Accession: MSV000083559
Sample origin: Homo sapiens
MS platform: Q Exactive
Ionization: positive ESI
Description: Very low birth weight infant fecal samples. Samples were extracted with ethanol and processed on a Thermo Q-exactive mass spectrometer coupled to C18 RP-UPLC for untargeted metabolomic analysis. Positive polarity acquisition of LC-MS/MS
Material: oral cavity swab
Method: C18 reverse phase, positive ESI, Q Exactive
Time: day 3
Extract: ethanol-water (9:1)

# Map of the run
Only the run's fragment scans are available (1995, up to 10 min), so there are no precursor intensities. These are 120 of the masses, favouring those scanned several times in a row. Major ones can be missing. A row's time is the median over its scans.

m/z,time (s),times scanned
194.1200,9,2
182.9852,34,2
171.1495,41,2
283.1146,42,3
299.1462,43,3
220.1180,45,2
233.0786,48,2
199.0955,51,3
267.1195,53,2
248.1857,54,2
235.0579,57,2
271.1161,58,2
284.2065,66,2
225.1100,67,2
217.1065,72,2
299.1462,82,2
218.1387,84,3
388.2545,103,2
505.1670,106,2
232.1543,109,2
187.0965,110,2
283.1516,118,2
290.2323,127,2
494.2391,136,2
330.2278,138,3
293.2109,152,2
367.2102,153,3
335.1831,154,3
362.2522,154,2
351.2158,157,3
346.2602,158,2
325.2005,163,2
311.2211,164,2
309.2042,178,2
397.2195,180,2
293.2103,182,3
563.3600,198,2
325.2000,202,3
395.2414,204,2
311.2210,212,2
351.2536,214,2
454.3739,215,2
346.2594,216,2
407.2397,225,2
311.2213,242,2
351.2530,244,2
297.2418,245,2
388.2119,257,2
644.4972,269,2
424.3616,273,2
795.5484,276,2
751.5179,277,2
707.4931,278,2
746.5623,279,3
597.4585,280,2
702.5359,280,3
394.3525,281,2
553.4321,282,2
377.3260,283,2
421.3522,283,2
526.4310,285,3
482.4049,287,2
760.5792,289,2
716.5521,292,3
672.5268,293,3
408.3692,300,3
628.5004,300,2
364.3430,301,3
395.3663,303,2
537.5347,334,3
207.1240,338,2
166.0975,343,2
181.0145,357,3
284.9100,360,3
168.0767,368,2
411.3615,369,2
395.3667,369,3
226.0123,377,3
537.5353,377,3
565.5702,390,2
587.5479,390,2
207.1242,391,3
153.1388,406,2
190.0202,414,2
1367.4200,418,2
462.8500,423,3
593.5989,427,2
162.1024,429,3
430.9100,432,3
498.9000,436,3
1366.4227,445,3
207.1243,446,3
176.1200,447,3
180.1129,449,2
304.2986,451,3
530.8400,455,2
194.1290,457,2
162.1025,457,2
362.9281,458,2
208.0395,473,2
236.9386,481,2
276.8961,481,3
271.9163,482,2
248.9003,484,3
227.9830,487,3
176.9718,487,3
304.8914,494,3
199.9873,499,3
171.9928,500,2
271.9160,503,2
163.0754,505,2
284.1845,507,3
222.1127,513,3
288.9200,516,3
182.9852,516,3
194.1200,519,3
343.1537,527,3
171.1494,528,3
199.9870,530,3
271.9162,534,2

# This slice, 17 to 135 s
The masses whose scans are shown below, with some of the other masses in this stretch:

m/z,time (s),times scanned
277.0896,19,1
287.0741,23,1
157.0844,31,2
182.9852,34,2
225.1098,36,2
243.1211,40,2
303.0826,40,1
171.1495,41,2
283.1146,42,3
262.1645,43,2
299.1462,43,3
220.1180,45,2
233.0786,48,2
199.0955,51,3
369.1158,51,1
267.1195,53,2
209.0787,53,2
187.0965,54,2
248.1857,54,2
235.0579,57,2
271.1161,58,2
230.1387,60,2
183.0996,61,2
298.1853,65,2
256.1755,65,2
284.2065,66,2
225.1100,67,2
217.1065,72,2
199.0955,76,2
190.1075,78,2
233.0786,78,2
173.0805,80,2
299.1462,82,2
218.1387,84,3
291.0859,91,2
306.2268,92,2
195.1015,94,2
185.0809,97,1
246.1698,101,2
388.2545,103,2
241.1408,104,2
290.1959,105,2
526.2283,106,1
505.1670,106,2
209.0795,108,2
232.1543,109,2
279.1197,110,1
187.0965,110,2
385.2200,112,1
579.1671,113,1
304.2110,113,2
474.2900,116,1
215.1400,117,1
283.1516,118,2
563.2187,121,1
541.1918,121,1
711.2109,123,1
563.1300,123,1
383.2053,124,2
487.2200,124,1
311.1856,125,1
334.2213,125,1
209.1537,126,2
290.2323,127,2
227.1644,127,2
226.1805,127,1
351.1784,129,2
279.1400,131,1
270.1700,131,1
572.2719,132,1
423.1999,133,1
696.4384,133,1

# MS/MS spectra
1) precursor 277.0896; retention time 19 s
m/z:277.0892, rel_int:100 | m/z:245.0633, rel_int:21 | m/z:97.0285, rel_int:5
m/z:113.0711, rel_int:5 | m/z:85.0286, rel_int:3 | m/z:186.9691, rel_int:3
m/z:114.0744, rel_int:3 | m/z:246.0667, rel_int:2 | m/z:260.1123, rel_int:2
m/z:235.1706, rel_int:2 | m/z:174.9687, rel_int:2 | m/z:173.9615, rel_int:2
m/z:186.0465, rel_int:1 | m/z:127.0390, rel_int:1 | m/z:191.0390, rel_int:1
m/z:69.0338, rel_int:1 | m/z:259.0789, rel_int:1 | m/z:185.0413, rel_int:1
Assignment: Ion C9H18NaO8+, likely [M+Na]+ of C9H18O8; structure open.
Possible structures for C9H18O8 [M+Na]+ (probability):
- 2-methoxy-6-(1,2,3-trihydroxypropyl)oxane-3,4,5-triol, COC1OC(C(O)C(O)CO)C(O)C(O)C1O (0.10)
- COC1(CO)OC(C(O)CO)C(O)C(O)C1O (in silico) (0.05)
- none of these (0.85)
Peaks:
- 69.0338 = C4H5O+
- 85.0286 = C4H5O2+
- 97.0285 = C5H5O2+
- 127.0390 = C6H7O3+
- 185.0413 = C6H10NaO5+ (loss of C3H8O3)
- 245.0633 = C8H14NaO7+ (loss of CH4O)
- 259.0789 = C9H16NaO7+ (loss of H2O)
- 277.0892 = C9H18NaO8+ precursor

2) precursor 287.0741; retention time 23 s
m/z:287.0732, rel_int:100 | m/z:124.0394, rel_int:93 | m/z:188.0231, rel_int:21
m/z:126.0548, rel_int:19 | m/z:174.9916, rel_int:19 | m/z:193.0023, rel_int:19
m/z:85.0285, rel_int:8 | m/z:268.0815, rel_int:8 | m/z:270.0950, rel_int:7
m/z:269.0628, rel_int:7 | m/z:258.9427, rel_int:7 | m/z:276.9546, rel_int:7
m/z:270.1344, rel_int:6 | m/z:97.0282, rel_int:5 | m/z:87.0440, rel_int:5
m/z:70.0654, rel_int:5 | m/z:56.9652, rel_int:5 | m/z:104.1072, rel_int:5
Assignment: Tentative composition C11H12N4NaO4+. This ion alone may not settle the call.
Peaks:
- 70.0654 = C4H8N+
- 85.0285 = C4H5O2+
- 87.0440 = C4H7O2+
- 97.0282 = C5H5O2+
- 124.0394 = C6H6NO2+
- 126.0548 = C6H8NO2+
- 269.0628 = C11H10N4NaO3+ (loss of H2O)
- 287.0732 = C11H12N4NaO4+ precursor

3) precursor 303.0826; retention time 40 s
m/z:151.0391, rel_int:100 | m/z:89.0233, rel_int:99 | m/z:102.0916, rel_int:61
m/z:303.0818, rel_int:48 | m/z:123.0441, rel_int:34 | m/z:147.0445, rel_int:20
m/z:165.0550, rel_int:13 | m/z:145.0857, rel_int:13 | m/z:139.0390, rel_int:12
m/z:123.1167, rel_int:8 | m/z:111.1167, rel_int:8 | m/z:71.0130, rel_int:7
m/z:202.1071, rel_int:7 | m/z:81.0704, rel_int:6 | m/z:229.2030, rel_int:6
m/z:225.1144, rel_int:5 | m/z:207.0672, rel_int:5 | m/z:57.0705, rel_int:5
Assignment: Formula candidates: C11H15N2O8+, score 0.62; C12H19N2O3S2+, score 0.13. Top candidate: [M+H]+ of C11H14N2O8. Under C11H15N2O8+: fragment formulas: 165.0550 C9H9O3+, 151.0391 C8H7O3+, 147.0445 C9H7O2+, 145.0857 C7H13O3+, 139.0390 C7H7O3+, 123.1167 C9H15+, 123.0441 C7H7O2+, 111.1167 C8H15+, 102.0916 C5H12NO+, 89.0233 C3H5O3+, 81.0704 C6H9+, 71.0130 C3H3O2+, 57.0705 C4H9+. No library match.

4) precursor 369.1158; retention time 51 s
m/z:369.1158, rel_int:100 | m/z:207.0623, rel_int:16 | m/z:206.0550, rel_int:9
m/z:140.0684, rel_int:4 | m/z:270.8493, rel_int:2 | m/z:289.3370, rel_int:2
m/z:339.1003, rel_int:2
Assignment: Ion C15H22NaO9+, likely [M+Na]+ of C15H22O9; structure open.
Possible structures for C15H22O9 [M+Na]+ (probability):
- COc1cc(COC2OC(CO)C(O)C(O)C2O)cc(OC)c1O (0.20)
- COc1cc(CO)cc(CO)c1OC1OC(CO)C(O)C(O)C1O (0.04)
- none of these (0.76)
Peaks:
- 206.0550 = C9H11NaO4+•
- 207.0623 = C9H12NaO4+
- 369.1158 = C15H22NaO9+ precursor

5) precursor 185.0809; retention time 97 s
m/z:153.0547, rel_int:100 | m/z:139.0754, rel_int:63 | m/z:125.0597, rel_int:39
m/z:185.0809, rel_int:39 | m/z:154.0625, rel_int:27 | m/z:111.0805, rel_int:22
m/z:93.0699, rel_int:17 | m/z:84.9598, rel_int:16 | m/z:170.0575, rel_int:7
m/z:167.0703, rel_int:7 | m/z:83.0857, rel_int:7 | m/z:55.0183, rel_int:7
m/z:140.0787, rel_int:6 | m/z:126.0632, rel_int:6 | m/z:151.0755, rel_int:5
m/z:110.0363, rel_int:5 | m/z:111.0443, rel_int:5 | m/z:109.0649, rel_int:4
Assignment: Ion formula C9H13O4+; adduct and structure open. A better scan would help confirm this.
Peaks:
- 55.0183 = C3H3O+
- 83.0857 = C6H11+
- 93.0699 = C7H9+ (loss of C2H4O4)
- 109.0649 = C7H9O+ (loss of C2H4O3)
- 111.0443 = C6H7O2+ (loss of C3H6O2)
- 111.0805 = C7H11O+ (loss of C2H2O3)
- 125.0597 = C7H9O2+ (loss of C2H4O2)
- 139.0754 = C8H11O2+ (loss of CH2O2)
- 153.0547 = C8H9O3+ (loss of CH4O)
- 154.0625 = C8H10O3+•
- 167.0703 = C9H11O3+ (loss of H2O)
- 185.0809 = C9H13O4+ precursor

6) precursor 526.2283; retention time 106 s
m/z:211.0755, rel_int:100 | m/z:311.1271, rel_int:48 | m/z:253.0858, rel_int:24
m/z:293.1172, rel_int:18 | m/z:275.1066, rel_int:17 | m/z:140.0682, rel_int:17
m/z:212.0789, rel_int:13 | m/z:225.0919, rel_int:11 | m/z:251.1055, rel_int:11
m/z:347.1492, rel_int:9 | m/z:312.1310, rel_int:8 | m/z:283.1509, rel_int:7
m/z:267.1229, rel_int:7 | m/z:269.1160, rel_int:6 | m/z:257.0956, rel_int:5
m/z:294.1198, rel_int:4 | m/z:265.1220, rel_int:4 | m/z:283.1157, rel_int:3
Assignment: Ion C25H36NO11+, likely [M+NH4]+ of C25H32O11; structure open. Class: Diarylheptanoids.
Peaks:
- 211.0755 = C14H11O2+
- 225.0919 = C15H13O2+
- 251.1055 = C17H15O2+
- 253.0858 = C16H13O3+
- 257.0956 = C19H13O+
- 267.1229 = C14H19O5+
- 269.1160 = C17H17O3+
- 275.1066 = C19H15O2+
- 347.1492 = C19H23O6+

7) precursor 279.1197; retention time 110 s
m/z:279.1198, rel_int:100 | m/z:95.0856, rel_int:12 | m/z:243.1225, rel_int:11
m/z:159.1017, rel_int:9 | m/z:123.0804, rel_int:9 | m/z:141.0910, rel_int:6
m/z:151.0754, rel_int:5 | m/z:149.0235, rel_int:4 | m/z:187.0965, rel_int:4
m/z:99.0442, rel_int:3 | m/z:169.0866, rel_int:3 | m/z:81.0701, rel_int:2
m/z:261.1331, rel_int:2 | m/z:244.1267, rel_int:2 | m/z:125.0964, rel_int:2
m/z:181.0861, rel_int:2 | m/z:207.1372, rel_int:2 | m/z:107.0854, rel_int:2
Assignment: Ion C13H20NaO5+, likely [M+Na]+ of C13H20O5; structure open.
Peaks:
- 81.0701 = C6H9+
- 95.0856 = C7H11+
- 99.0442 = C5H7O2+
- 107.0854 = C8H11+
- 123.0804 = C8H11O+
- 125.0964 = C8H13O+
- 141.0910 = C8H13O2+
- 149.0235 = C8H5O3+
- 151.0754 = C9H11O2+
- 159.1017 = C8H15O3+
- 169.0866 = C9H13O3+
- 181.0861 = C10H13O3+ (loss of C3H7NaO2)
- 187.0965 = C9H15O4+ (loss of C4H5NaO)
- 243.1225 = C12H19O5+ (loss of CHNa)
- 279.1198 = C13H20NaO5+ precursor

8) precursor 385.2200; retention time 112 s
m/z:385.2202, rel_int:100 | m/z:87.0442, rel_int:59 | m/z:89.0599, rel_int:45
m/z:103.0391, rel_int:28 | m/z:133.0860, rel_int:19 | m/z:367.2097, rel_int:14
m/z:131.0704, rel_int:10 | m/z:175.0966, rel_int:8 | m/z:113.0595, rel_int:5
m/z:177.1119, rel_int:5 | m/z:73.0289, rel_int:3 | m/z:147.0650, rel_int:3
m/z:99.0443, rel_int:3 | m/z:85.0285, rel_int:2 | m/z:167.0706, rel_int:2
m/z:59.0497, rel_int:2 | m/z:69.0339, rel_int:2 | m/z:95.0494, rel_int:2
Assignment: Neutral losses: H2O to 367.2097. Formula candidates: C20H33O7+, score 0.62; C18H34NaO7+, score 0.12. Under C20H33O7+: fragments: 367.2097 C20H31O6+, 177.1119 C8H17O4+, 175.0966 C8H15O4+, 147.0650 C6H11O4+, 133.0860 C6H13O3+, 131.0704 C6H11O3+, 113.0595 C6H9O2+, 103.0391 C4H7O3+, 99.0443 C5H7O2+, 89.0599 C4H9O2+, 87.0442 C4H7O2+, 85.0285 C4H5O2+, 73.0289 C3H5O2+. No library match.

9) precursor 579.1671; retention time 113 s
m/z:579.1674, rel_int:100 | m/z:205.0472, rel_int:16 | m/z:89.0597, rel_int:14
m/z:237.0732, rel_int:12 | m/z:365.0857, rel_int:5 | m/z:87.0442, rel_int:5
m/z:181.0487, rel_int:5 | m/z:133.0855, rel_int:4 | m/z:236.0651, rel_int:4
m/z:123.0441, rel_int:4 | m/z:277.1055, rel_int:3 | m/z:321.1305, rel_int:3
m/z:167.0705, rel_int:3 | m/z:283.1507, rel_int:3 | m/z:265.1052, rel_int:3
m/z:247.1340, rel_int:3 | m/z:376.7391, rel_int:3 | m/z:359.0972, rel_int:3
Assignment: Ion C25H32NaO14+, likely [M+Na]+ of C25H32O14; structure open. Class: Tannins.
Possible structures for C25H32O14 [M+Na]+ (probability):
- COc1cc(C(O)C(O)CO)ccc1OC1OC(COC(=O)c2cc(OC)c(O)c(OC)c2)C(O)C(O)C1O (in silico) (0.20)
- none of these (0.80)
Peaks:
- 87.0442 = C4H7O2+
- 89.0597 = C4H9O2+
- 123.0441 = C7H7O2+
- 133.0855 = C6H13O3+
- 167.0705 = C9H11O3+
- 205.0472 = C9H10NaO4+
- 236.0651 = C10H13NaO5+•
- 237.0732 = C10H14NaO5+
- 247.1340 = C15H19O3+
- 283.1507 = C13H24NaO5+
- 321.1305 = C15H22NaO6+
- 579.1674 = C25H32NaO14+ precursor

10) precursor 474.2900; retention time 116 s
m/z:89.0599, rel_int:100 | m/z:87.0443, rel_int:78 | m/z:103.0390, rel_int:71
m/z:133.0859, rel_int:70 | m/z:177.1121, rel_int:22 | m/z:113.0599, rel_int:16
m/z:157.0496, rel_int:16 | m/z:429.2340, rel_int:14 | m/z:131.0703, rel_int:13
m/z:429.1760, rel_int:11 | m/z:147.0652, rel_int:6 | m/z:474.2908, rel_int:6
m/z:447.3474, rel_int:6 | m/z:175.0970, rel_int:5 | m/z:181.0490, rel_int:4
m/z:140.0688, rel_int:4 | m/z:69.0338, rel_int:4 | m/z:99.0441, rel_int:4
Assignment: Ion C20H44NO11+, likely [M+NH4]+ of C20H40O11; structure open.
Possible structures for C20H40O11 [M+NH4]+ (probability):
- CCOC(=O)COCCOCCOCCOCCOCCOCCOCCOCCO (in silico) (0.19)
- none of these (0.81)
Peaks:
- 69.0338 = C4H5O+
- 87.0443 = C4H7O2+
- 89.0599 = C4H9O2+
- 99.0441 = C5H7O2+
- 103.0390 = C4H7O3+
- 113.0599 = C6H9O2+
- 131.0703 = C6H11O3+
- 133.0859 = C6H13O3+
- 147.0652 = C6H11O4+
- 157.0496 = C7H9O4+
- 175.0970 = C8H15O4+
- 177.1121 = C8H17O4+
- 181.0490 = C9H9O4+
- 429.2340 = C18H37O11+ (loss of C2H7N)
- 474.2908 = C20H44NO11+ precursor

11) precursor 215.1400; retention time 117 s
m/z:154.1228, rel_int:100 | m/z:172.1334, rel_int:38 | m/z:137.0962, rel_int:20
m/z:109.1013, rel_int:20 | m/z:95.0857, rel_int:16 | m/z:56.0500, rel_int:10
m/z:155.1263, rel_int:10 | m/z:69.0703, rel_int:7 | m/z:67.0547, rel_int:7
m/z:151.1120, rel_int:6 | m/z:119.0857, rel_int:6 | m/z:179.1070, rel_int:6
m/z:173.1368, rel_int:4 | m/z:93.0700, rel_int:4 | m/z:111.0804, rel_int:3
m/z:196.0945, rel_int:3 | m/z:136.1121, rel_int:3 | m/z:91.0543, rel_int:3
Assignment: Ion C10H19N2O3+, likely [M+H]+ of C10H18N2O3; structure open.
Possible structures for C10H18N2O3 [M+H]+ (probability):
- Dethiobiotin, CC1NC(=O)NC1CCCCCC(=O)O (0.38)
- 2-[1-[(carbamoylamino)methyl]cyclohexyl]acetic acid, NC(=O)NCC1(CC(=O)O)CCCCC1 (0.04)
- none of these (0.58)
Peaks:
- 56.0500 = C3H6N+
- 67.0547 = C5H7+
- 69.0703 = C5H9+
- 95.0857 = C7H11+
- 109.1013 = C8H13+
- 119.0857 = C9H11+
- 137.0962 = C9H13O+ (loss of CH6N2O2)
- 154.1228 = C9H16NO+ (loss of CH3NO2)
- 172.1334 = C9H18NO2+ (loss of HNCO)

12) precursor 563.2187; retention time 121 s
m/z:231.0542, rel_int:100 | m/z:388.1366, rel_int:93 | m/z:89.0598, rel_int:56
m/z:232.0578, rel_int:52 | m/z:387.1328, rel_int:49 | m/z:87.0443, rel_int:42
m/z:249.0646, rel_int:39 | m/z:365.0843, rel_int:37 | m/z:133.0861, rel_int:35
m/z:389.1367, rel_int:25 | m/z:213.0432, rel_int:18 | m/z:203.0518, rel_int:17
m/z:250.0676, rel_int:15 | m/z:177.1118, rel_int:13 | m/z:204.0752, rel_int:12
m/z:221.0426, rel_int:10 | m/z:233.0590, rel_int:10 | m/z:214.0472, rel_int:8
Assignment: Fragments with one fitting formula: 89.0598 C4H9O2+, 87.0443 C4H7O2+. Formula candidates: C22H35N4O13+, score 0.09. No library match.

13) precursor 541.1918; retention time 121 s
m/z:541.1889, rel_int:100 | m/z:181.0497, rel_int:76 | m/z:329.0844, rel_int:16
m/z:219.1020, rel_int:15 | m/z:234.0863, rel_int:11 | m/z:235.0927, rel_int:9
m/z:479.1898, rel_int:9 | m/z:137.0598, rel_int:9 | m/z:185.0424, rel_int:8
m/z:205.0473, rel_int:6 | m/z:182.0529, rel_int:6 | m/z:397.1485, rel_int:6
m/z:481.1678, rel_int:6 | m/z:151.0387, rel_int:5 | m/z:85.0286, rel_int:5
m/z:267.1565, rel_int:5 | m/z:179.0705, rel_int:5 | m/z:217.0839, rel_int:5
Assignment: Ion C23H34NaO13+, likely [M+Na]+ of C23H34O13; structure open.
Peaks:
- 85.0286 = C4H5O2+
- 137.0598 = C8H9O2+
- 151.0387 = C8H7O3+
- 179.0705 = C10H11O3+
- 181.0497 = C9H9O4+
- 185.0424 = C6H10NaO5+
- 205.0473 = C9H10NaO4+
- 217.0839 = C11H14NaO3+
- 219.1020 = C13H15O3+
- 234.0863 = C11H15NaO4+•
- 235.0927 = C11H16NaO4+
- 267.1565 = C13H24NaO4+
- 479.1898 = C22H32NaO10+ (loss of CH2O3)
- 481.1678 = C21H30NaO11+ (loss of C2H4O2)
- 541.1889 = C23H34NaO13+ precursor

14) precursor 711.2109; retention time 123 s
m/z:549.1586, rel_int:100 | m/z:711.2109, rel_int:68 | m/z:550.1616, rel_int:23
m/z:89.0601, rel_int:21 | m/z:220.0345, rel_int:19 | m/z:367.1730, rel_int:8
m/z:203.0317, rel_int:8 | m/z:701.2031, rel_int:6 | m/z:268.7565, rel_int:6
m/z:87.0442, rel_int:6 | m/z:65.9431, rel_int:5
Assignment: Ion C30H40NaO18+, likely [M+Na]+ of C30H40O18; structure open. Class: Tannins.
Possible structures for C30H40O18 [M+Na]+ (probability):
- COc1cc(C(=O)OCC2OC(Oc3c(OC)cc(CO)cc3OC)C(O)C(O)C2O)cc(OC)c1OC1OC(CO)C(O)C(O)C1O (in silico) (0.09)
- COc1cc(OC2OC(COC(=O)c3cc(OC)c(OC4OC(CO)C(O)C(O)C4O)c(OC)c3)C(O)C(O)C2O)cc(OC)c1OC (in silico) (0.07)
- none of these (0.84)
Peaks:
- 87.0442 = C4H7O2+
- 89.0601 = C4H9O2+
- 203.0317 = C9H8NaO4+
- 220.0345 = C9H9NaO5+•
- 549.1586 = C24H30NaO13+
- 711.2109 = C30H40NaO18+ precursor

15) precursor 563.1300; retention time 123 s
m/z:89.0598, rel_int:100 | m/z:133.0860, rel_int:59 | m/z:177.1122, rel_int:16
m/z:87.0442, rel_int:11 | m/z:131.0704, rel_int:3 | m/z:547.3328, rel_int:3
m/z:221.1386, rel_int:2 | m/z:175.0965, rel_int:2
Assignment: Fragments with one fitting formula: 89.0598 C4H9O2+, 87.0442 C4H7O2+. No formula scored well. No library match.

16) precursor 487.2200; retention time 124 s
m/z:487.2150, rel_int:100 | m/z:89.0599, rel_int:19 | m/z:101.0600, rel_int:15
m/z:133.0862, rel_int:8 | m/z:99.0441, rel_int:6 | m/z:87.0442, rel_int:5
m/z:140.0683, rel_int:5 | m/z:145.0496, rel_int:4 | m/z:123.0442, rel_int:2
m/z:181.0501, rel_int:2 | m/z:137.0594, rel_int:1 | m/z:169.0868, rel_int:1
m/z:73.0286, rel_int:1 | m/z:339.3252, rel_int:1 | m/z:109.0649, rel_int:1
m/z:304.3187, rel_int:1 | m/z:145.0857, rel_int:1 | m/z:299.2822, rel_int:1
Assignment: Fragments with one fitting formula: 89.0599 C4H9O2+, 87.0442 C4H7O2+, 73.0286 C3H5O2+. No formula scored well. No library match.

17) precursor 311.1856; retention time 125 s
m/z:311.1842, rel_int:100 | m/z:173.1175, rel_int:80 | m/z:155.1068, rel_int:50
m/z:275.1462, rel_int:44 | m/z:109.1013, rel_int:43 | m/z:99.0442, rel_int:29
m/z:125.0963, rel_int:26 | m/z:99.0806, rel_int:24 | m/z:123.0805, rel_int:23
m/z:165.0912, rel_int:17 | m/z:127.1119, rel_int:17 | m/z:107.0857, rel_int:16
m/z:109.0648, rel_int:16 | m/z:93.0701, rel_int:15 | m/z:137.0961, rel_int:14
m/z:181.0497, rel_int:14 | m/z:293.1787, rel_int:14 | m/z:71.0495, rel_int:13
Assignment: Ion formula C17H27O5+; adduct and structure open. This ion alone may not settle the call.
Peaks:
- 71.0495 = C4H7O+
- 93.0701 = C7H9+
- 99.0442 = C5H7O2+
- 99.0806 = C6H11O+
- 107.0857 = C8H11+
- 109.0648 = C7H9O+
- 109.1013 = C8H13+
- 123.0805 = C8H11O+
- 125.0963 = C8H13O+
- 127.1119 = C8H15O+
- 137.0961 = C9H13O+
- 155.1068 = C9H15O2+
- 165.0912 = C10H13O2+
- 173.1175 = C9H17O3+
- 181.0497 = C9H9O4+
- 311.1842 = C17H27O5+ precursor

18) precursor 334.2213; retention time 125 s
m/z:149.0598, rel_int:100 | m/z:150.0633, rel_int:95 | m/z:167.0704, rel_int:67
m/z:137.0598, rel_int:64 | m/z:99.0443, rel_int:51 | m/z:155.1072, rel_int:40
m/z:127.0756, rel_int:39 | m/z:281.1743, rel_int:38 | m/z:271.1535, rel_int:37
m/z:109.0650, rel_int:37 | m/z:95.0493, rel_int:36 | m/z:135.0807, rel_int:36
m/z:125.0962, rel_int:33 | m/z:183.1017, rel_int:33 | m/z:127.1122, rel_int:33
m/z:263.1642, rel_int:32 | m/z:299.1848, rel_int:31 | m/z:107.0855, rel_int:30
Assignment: Ion C16H32NO6+, likely [M+NH4]+ of C16H28O6; structure open. A better scan would help confirm this.
Peaks:
- 95.0493 = C6H7O+
- 99.0443 = C5H7O2+
- 107.0855 = C8H11+
- 109.0650 = C7H9O+
- 125.0962 = C8H13O+
- 127.0756 = C7H11O2+
- 127.1122 = C8H15O+
- 135.0807 = C9H11O+
- 137.0598 = C8H9O2+
- 149.0598 = C9H9O2+
- 155.1072 = C9H15O2+
- 167.0704 = C9H11O3+
- 183.1017 = C10H15O3+
- 263.1642 = C16H23O3+
- 271.1535 = C14H23O5+
- 281.1743 = C16H25O4+ (loss of 2 H2O + NH3)
- 299.1848 = C16H27O5+ (loss of H2O + NH3)

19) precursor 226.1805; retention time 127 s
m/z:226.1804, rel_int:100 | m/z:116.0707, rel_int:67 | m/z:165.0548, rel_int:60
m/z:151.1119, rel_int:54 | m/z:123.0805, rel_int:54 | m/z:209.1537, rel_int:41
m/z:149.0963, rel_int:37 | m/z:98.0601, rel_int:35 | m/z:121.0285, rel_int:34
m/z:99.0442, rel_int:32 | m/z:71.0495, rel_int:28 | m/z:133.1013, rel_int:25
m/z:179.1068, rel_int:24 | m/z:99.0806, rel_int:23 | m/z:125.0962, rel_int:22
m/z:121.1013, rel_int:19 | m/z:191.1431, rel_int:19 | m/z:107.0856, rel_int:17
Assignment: Ion formula C13H24NO2+; adduct and structure open.
Peaks:
- 71.0495 = C4H7O+
- 99.0442 = C5H7O2+
- 99.0806 = C6H11O+
- 107.0856 = C8H11+
- 121.1013 = C9H13+
- 123.0805 = C8H11O+
- 125.0962 = C8H13O+
- 133.1013 = C10H13+
- 149.0963 = C10H13O+
- 151.1119 = C10H15O+ (loss of C3H9NO)
- 191.1431 = C13H19O+ (loss of H2O + NH3)
- 209.1537 = C13H21O2+ (loss of NH3)
- 226.1804 = C13H24NO2+ precursor

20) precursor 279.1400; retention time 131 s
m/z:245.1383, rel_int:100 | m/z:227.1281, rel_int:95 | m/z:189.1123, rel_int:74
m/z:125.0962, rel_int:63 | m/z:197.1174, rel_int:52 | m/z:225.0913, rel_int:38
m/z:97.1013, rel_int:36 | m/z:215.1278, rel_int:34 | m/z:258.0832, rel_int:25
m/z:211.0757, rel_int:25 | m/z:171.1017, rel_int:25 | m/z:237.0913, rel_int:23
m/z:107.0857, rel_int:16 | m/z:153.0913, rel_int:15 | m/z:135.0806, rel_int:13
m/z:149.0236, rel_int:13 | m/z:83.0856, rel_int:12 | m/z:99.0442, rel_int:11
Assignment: Tentative composition C19H19O2+. Much of the strong signal is not assigned to this ion.

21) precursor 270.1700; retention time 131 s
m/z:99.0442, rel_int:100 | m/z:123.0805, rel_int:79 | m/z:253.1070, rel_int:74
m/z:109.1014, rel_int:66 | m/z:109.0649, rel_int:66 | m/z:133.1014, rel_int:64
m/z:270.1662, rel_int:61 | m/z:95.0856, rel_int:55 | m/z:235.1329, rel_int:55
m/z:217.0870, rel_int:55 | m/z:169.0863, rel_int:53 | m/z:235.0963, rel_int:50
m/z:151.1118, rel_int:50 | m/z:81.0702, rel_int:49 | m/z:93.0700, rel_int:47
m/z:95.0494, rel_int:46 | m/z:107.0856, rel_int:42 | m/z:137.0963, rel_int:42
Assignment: Tentative composition C14H24NO4+. This ion alone may not settle the call.
Peaks:
- 81.0702 = C6H9+
- 93.0700 = C7H9+
- 95.0494 = C6H7O+
- 95.0856 = C7H11+
- 99.0442 = C5H7O2+
- 107.0856 = C8H11+
- 109.0649 = C7H9O+
- 109.1014 = C8H13+
- 123.0805 = C8H11O+
- 133.1014 = C10H13+
- 137.0963 = C9H13O+
- 151.1118 = C10H15O+
- 169.0863 = C9H13O3+
- 235.1329 = C14H19O3+ (loss of H2O + NH3)

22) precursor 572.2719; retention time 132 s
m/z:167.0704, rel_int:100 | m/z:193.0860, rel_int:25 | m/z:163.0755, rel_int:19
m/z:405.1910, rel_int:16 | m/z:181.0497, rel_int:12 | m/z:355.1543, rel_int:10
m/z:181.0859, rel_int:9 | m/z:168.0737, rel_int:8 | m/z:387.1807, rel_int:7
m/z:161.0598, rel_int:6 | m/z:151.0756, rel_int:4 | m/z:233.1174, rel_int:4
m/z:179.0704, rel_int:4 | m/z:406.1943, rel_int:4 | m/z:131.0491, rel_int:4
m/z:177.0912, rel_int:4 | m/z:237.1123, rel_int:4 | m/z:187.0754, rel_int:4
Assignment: Tentatively Ssioriside, COc1cc(CC(CO)C(COC2OCC(O)C(O)C2O)Cc2cc(OC)c(O)c(OC)c2)cc(OC)c1O or a related isomer (C27H38O12, [M+NH4]+). Class: Lignan glycosides.
Peaks:
- 131.0491 = C9H7O+
- 151.0756 = C9H11O2+
- 161.0598 = C10H9O2+
- 163.0755 = C10H11O2+
- 167.0704 = C9H11O3+
- 177.0912 = C11H13O2+
- 179.0704 = C10H11O3+
- 181.0497 = C9H9O4+
- 181.0859 = C10H13O3+
- 193.0860 = C11H13O3+
- 233.1174 = C14H17O3+
- 405.1910 = C22H29O7+

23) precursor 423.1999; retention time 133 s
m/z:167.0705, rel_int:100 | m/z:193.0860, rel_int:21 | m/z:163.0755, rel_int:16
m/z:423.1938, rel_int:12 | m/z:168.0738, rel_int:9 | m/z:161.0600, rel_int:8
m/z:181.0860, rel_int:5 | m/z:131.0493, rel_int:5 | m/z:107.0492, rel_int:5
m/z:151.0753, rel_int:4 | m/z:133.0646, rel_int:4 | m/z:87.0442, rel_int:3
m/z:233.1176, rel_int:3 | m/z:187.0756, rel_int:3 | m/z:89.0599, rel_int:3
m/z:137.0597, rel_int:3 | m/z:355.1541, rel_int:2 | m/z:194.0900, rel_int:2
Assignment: [M+H]+ of C22H30O8; best candidate, uncertain: 5,5'-Dimethoxysecoisolariciresinol, COc1cc(CC(CO)C(CO)Cc2cc(OC)c(O)c(OC)c2)cc(OC)c1O. Class: Dibenzylbutane lignans.
Possible structures for C22H30O8 [M+H]+ (probability):
- 5,5'-Dimethoxysecoisolariciresinol, COc1cc(CC(CO)C(CO)Cc2cc(OC)c(O)c(OC)c2)cc(OC)c1O (0.56)
- COc1cc(CC(O)C(O)CC(O)CCc2cc(OC)c(O)c(OC)c2)ccc1O (0.04)
- none of these (0.40)
Peaks:
- 107.0492 = C7H7O+
- 131.0493 = C9H7O+
- 161.0600 = C10H9O2+
- 163.0755 = C10H11O2+
- 167.0705 = C9H11O3+
- 181.0860 = C10H13O3+
- 193.0860 = C11H13O3+

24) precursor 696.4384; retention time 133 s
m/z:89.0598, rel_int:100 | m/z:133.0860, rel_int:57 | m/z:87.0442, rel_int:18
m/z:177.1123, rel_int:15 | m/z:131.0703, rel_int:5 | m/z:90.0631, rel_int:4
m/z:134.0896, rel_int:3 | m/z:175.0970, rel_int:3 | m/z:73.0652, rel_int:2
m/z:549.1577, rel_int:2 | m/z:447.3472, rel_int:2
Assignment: Likely HO-PEG15-OH, OCCOCCOCCOCCOCCOCCOCCOCCOCCOCCOCCOCCOCCOCCOCCO (C30H62O16, [M+NH4]+). Class: Organooxygen compounds.
Possible structures for C30H62O16 [M+NH4]+ (probability):
- HO-PEG15-OH, OCCOCCOCCOCCOCCOCCOCCOCCOCCOCCOCCOCCOCCOCCOCCO (0.89)
- none of these (0.11)
Peaks:
- 87.0442 = C4H7O2+
- 89.0598 = C4H9O2+ from *CCOCCO
- 131.0703 = C6H11O3+
- 133.0860 = C6H13O3+ from *CCOCCOCCO
- 177.1123 = C8H17O4+ from *CCOCCOCCOCCO

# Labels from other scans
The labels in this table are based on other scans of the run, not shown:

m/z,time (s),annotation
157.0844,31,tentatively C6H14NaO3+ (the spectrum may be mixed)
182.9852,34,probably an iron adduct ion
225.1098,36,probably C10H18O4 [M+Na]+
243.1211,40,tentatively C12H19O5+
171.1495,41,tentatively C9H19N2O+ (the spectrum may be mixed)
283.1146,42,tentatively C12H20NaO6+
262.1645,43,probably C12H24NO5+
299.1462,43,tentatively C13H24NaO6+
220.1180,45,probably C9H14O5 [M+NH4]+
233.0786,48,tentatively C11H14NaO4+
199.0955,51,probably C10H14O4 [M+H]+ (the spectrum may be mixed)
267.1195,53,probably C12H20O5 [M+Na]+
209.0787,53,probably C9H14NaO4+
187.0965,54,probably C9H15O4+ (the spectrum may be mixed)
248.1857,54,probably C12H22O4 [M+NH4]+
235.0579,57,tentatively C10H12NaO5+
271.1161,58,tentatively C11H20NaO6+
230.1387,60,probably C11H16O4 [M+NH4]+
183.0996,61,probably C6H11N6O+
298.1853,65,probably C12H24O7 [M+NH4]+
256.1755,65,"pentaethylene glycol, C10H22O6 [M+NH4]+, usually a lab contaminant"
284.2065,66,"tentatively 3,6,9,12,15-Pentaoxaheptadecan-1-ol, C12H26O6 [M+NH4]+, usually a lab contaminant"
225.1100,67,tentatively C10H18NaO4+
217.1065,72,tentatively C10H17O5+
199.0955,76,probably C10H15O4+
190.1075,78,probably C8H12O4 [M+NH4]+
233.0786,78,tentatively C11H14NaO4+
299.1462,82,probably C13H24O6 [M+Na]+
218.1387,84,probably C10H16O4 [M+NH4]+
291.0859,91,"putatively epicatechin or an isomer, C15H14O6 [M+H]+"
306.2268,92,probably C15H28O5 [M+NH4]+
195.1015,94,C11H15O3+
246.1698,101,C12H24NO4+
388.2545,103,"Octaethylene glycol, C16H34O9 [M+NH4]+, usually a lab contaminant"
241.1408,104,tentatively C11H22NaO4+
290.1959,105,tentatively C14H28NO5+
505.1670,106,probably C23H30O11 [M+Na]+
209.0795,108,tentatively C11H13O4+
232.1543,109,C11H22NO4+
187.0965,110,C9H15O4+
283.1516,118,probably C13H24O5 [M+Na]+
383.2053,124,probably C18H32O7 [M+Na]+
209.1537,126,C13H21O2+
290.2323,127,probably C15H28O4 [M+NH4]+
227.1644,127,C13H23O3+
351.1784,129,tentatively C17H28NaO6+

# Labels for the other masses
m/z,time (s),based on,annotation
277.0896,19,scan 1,probably C9H18O8 [M+Na]+
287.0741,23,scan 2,tentatively C11H12N4NaO4+
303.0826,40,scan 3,unknown
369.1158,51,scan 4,probably C15H22O9 [M+Na]+
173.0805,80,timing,probably [M+H]+ of the molecule that gives 190.1075 (C8H12O4)
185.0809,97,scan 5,probably C9H13O4+
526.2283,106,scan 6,probably C25H32O11 [M+NH4]+
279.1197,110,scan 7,probably C13H20O5 [M+Na]+
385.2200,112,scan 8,unknown
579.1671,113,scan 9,probably C25H32O14 [M+Na]+
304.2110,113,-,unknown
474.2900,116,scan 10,probably C20H40O11 [M+NH4]+
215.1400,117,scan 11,probably C10H18N2O3 [M+H]+
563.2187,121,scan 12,unknown
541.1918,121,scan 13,probably C23H34O13 [M+Na]+
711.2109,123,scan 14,probably C30H40O18 [M+Na]+
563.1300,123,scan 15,unknown
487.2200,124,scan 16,unknown
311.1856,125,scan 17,probably C17H27O5+
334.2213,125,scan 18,probably C16H28O6 [M+NH4]+
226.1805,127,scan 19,C13H24NO2+
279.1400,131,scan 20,tentatively C19H19O2+ (the spectrum may be mixed)
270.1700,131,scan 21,tentatively C14H24NO4+
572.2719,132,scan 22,"tentatively Ssioriside or an isomer, C27H38O12 [M+NH4]+"
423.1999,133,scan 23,"tentatively 5,5'-Dimethoxysecoisolariciresinol, C22H30O8 [M+H]+"
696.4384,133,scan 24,"likely HO-PEG15-OH, C30H62O16 [M+NH4]+, usually a lab contaminant"

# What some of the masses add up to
- At 78 s, 2 masses probably come from one molecule, C8H12O4: 190.1075 [M+NH4]+ and 173.0805 [M+H]+.